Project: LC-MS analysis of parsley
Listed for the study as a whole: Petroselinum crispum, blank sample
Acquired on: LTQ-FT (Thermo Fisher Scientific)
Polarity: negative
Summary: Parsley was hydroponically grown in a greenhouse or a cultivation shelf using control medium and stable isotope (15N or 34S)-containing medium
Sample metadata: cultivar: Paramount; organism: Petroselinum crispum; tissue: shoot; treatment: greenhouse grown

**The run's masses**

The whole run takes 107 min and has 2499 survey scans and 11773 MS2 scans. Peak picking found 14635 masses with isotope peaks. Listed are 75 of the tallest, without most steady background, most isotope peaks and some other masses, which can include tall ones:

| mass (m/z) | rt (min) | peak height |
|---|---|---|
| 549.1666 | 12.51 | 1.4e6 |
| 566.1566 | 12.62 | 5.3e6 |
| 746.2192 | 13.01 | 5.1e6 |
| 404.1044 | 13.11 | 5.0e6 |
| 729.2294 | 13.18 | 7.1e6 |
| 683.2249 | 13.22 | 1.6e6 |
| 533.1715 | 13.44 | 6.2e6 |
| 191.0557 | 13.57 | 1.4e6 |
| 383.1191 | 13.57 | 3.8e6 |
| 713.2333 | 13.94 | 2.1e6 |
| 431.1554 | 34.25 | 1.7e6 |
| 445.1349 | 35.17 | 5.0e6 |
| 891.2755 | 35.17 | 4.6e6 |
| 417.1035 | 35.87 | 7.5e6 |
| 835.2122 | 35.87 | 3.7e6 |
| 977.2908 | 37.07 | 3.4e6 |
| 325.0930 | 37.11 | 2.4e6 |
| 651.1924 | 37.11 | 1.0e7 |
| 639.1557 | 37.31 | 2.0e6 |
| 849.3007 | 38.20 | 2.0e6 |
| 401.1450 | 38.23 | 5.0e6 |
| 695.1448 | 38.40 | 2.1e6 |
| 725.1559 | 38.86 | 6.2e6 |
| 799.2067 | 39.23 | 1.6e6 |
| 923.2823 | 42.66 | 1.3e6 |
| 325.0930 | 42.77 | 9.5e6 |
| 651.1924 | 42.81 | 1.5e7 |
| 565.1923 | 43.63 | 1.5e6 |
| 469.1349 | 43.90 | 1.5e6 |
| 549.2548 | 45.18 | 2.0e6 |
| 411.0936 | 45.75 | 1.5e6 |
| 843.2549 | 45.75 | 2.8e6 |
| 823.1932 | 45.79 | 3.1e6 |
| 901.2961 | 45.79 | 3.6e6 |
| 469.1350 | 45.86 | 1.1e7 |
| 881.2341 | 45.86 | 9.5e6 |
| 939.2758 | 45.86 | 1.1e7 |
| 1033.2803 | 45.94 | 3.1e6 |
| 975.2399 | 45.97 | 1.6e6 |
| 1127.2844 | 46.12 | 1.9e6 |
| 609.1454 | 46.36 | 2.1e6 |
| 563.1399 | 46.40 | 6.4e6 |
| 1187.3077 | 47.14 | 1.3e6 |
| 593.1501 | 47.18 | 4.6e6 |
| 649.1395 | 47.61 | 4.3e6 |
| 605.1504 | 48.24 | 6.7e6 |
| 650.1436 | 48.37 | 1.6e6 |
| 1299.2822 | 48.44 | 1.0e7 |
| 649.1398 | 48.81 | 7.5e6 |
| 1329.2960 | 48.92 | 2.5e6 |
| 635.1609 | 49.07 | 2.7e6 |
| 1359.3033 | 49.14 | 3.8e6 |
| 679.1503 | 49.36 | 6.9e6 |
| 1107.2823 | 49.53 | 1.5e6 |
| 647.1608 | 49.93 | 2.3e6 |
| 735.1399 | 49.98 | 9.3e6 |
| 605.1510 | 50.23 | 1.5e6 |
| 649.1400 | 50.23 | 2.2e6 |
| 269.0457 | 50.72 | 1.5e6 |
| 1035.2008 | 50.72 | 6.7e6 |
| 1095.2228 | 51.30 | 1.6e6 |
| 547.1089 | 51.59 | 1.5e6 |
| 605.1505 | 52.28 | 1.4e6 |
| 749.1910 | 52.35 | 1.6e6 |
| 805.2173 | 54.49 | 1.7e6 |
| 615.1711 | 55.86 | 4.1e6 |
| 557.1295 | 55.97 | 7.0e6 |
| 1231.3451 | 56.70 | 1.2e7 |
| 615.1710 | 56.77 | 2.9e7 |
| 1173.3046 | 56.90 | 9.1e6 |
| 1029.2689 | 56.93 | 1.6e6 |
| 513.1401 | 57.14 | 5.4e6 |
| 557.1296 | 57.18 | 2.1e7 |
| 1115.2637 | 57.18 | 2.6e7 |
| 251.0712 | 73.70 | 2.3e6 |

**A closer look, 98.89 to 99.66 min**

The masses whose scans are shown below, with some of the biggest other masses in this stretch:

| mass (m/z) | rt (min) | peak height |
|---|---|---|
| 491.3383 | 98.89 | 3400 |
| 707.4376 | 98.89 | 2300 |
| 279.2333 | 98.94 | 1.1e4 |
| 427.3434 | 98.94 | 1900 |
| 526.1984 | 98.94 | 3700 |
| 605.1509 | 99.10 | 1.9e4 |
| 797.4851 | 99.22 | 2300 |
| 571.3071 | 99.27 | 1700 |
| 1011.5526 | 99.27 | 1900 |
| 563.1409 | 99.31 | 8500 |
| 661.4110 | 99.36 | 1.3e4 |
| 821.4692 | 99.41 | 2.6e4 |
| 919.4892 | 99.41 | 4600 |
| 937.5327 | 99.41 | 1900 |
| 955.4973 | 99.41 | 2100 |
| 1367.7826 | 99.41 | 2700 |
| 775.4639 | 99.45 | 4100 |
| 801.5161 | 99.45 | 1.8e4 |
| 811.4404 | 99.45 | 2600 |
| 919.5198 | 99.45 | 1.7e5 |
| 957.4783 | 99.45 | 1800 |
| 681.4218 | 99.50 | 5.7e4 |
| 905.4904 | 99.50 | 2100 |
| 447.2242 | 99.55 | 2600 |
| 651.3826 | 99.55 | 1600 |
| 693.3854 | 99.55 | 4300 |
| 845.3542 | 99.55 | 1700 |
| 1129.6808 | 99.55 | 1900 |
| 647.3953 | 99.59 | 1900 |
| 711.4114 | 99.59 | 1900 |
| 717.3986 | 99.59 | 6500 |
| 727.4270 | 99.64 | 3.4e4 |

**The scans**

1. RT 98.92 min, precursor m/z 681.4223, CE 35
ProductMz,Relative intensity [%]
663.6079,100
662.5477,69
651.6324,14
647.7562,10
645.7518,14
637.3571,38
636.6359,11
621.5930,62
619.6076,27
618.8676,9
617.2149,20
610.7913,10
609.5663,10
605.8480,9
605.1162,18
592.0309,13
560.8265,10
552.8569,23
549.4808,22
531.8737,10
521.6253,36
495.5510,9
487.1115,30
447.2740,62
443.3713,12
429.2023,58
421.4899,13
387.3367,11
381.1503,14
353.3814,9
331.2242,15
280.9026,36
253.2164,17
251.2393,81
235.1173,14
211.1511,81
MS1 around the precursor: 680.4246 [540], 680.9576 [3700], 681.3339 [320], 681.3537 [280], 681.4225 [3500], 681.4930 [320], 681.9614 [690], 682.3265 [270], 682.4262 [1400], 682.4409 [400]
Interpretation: Ion formula probably C37H61O11-. A better scan would help confirm this. Some main peaks are unassigned, so the spectrum may be mixed. The spectrum may be mixed.

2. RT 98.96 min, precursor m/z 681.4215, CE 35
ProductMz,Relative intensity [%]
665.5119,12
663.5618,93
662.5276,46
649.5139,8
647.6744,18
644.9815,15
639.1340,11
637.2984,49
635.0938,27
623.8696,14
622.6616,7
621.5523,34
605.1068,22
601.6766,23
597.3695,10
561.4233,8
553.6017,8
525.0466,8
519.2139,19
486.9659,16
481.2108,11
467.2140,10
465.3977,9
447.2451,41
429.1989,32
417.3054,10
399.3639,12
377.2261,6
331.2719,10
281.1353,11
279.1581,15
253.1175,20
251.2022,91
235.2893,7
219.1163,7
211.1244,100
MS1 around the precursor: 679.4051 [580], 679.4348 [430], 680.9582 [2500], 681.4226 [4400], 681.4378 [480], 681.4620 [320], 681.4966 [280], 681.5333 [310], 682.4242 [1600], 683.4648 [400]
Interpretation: Ion formula probably C37H61O11-. A better scan would help confirm this. Some main peaks are unassigned, so the spectrum may be mixed.

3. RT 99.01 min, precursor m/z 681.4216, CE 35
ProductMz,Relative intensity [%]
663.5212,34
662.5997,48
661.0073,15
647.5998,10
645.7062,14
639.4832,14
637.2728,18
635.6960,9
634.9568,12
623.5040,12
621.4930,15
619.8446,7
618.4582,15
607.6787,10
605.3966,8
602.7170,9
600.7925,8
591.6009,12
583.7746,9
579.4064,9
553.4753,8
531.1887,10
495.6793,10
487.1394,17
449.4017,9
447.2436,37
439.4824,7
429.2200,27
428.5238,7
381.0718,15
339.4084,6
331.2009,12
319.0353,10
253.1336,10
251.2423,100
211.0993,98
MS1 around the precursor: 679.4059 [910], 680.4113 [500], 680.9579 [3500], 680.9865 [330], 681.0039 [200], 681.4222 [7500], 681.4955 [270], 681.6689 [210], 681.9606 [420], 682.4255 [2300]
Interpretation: Ion formula probably C37H61O11-. A better scan would help confirm this. Some main peaks are unassigned, so the spectrum may be mixed.

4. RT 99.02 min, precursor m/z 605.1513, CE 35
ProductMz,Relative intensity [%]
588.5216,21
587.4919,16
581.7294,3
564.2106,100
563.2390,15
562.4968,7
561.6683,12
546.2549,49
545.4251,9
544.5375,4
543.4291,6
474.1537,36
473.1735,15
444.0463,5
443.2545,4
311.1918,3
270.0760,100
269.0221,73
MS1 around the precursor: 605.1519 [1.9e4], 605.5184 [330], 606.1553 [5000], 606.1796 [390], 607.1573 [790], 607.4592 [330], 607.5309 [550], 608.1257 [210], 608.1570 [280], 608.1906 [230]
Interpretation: Ion formula probably C28H29O15-. A better scan would help confirm this. Some main peaks are unassigned, so the spectrum may be mixed.

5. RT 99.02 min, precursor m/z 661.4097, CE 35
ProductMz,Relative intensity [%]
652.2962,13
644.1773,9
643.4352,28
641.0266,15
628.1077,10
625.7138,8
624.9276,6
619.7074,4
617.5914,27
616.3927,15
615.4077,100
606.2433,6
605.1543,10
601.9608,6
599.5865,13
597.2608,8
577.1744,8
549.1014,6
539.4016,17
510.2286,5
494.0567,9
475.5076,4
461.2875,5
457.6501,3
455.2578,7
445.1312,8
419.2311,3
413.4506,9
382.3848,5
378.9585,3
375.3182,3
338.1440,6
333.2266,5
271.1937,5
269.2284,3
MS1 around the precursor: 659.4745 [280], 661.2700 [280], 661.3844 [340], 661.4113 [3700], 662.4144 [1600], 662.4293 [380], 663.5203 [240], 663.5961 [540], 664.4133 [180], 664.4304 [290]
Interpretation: Ion formula probably C41H57O7-. Some main peaks are unassigned, so the spectrum may be mixed.

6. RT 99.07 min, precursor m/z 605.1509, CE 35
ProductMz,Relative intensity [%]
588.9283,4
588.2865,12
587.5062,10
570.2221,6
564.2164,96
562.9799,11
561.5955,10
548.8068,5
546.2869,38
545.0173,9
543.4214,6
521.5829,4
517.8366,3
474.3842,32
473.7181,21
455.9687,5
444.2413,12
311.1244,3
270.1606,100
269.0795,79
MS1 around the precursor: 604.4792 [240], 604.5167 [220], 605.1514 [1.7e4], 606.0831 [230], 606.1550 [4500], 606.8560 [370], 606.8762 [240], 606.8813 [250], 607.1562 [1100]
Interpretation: Ion formula probably C28H29O15-. Some main peaks are unassigned, so the spectrum may be mixed.

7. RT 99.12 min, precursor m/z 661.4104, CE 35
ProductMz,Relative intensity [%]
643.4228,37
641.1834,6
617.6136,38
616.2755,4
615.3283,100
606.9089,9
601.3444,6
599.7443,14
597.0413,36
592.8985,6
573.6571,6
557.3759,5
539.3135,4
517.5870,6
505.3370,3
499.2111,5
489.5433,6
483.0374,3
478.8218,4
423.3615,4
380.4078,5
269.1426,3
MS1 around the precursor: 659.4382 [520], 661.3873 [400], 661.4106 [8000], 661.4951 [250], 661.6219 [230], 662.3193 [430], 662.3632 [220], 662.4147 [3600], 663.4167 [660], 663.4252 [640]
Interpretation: Ion formula probably C41H57O7-. A better scan would help confirm this. Some main peaks are unassigned, so the spectrum may be mixed.

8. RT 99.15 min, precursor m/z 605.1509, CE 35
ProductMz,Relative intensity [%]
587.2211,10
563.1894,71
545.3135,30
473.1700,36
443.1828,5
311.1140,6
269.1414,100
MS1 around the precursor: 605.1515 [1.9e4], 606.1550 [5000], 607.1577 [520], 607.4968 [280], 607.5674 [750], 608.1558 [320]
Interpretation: Ion formula probably C28H29O15-. A better scan would help confirm this. Some main peaks are unassigned, so the spectrum may be mixed.

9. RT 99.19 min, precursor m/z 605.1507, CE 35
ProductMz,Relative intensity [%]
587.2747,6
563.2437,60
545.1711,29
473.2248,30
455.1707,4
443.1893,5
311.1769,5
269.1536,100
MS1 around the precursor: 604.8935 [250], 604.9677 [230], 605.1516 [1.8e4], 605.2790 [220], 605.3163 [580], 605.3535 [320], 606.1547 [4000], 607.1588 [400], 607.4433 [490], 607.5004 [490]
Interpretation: Ion formula probably C28H29O15-. A better scan would help confirm this.

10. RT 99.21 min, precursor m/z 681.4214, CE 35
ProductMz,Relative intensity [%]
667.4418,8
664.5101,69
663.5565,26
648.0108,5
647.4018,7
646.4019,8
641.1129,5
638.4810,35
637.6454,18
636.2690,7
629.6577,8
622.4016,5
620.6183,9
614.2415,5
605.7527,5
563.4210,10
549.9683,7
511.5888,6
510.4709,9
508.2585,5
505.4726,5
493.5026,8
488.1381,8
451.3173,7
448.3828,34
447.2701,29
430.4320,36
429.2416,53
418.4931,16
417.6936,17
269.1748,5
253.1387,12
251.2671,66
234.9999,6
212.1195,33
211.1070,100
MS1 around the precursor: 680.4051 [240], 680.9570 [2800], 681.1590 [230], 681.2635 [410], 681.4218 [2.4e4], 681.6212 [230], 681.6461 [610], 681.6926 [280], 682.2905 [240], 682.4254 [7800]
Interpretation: Ion formula probably C37H61O11-. A better scan would help confirm this. Some main peaks are unassigned, so the spectrum may be mixed.

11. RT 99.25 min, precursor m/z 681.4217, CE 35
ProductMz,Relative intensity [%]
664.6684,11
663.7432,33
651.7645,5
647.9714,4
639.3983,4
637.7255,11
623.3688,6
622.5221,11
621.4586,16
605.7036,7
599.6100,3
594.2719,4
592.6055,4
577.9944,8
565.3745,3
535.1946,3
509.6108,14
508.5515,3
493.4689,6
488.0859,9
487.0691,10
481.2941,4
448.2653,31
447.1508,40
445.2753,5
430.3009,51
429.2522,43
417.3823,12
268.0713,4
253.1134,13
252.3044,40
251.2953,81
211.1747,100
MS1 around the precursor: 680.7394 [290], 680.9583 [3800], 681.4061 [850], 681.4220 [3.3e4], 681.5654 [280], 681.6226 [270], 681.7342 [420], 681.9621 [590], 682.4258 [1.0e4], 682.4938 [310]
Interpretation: Ion formula probably C37H61O11-. A better scan would help confirm this. Some main peaks are unassigned, so the spectrum may be mixed.

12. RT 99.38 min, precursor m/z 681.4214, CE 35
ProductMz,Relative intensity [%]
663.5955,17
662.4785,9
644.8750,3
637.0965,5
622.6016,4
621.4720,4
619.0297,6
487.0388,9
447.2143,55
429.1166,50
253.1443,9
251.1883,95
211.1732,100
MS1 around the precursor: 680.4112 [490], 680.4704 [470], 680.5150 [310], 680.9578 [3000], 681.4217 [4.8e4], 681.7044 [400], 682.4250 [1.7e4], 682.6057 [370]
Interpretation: Ion formula probably C37H61O11-. A better scan would help confirm this. Some main peaks are unassigned, so the spectrum may be mixed.

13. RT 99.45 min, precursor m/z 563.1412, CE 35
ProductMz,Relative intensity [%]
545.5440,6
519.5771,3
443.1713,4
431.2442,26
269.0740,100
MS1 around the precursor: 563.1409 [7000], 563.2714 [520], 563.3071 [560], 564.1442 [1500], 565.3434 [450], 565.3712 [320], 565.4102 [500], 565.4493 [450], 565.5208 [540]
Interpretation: Ion formula probably C26H27O14-. A better scan would help confirm this. Some main peaks are unassigned, so the spectrum may be mixed.

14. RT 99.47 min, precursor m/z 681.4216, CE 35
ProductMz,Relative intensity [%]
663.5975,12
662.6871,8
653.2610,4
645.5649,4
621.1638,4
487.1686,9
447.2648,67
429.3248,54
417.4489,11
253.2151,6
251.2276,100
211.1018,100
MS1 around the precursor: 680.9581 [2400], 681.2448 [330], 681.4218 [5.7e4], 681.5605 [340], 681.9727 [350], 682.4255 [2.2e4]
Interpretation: Ion formula probably C37H61O11-. A better scan would help confirm this. Some main peaks are unassigned, so the spectrum may be mixed.

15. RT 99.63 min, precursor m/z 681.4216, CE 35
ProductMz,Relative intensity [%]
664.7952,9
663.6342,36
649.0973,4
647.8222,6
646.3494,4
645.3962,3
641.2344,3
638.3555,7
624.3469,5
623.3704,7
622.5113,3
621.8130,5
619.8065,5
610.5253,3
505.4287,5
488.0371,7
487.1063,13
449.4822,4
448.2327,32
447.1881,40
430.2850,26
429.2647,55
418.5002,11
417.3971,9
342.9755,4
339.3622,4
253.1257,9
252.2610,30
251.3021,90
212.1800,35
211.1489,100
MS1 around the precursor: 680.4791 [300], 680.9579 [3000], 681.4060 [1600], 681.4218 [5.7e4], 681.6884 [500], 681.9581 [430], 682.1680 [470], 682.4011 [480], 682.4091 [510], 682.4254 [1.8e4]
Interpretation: Ion formula probably C37H61O11-. A better scan would help confirm this.

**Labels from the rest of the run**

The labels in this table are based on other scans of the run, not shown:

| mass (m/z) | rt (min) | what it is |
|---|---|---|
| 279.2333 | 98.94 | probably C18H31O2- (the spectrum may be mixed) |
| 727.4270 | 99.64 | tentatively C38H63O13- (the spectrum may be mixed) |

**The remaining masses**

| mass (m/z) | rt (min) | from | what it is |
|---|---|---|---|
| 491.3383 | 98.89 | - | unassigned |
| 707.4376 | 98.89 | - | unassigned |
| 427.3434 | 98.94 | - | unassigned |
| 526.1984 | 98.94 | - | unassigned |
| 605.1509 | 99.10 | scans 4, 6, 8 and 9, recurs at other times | tentatively C28H29O15- (the spectrum may be mixed) (perhaps background, or a peak's tail) |
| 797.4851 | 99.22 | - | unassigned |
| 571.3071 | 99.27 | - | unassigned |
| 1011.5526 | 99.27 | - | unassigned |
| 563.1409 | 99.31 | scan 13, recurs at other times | tentatively C26H27O14- (the spectrum may be mixed) (perhaps background, or a peak's tail) |
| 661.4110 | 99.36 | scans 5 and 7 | tentatively C41H57O7- (the spectrum may be mixed) |
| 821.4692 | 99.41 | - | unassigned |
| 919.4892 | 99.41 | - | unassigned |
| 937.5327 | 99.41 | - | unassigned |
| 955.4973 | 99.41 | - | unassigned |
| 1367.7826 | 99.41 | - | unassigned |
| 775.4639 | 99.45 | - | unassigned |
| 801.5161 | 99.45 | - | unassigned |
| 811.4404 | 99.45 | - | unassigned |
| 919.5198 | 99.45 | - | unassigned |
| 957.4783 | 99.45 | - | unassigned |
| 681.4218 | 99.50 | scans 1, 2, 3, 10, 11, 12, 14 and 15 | tentatively C37H61O11- (the spectrum may be mixed) |
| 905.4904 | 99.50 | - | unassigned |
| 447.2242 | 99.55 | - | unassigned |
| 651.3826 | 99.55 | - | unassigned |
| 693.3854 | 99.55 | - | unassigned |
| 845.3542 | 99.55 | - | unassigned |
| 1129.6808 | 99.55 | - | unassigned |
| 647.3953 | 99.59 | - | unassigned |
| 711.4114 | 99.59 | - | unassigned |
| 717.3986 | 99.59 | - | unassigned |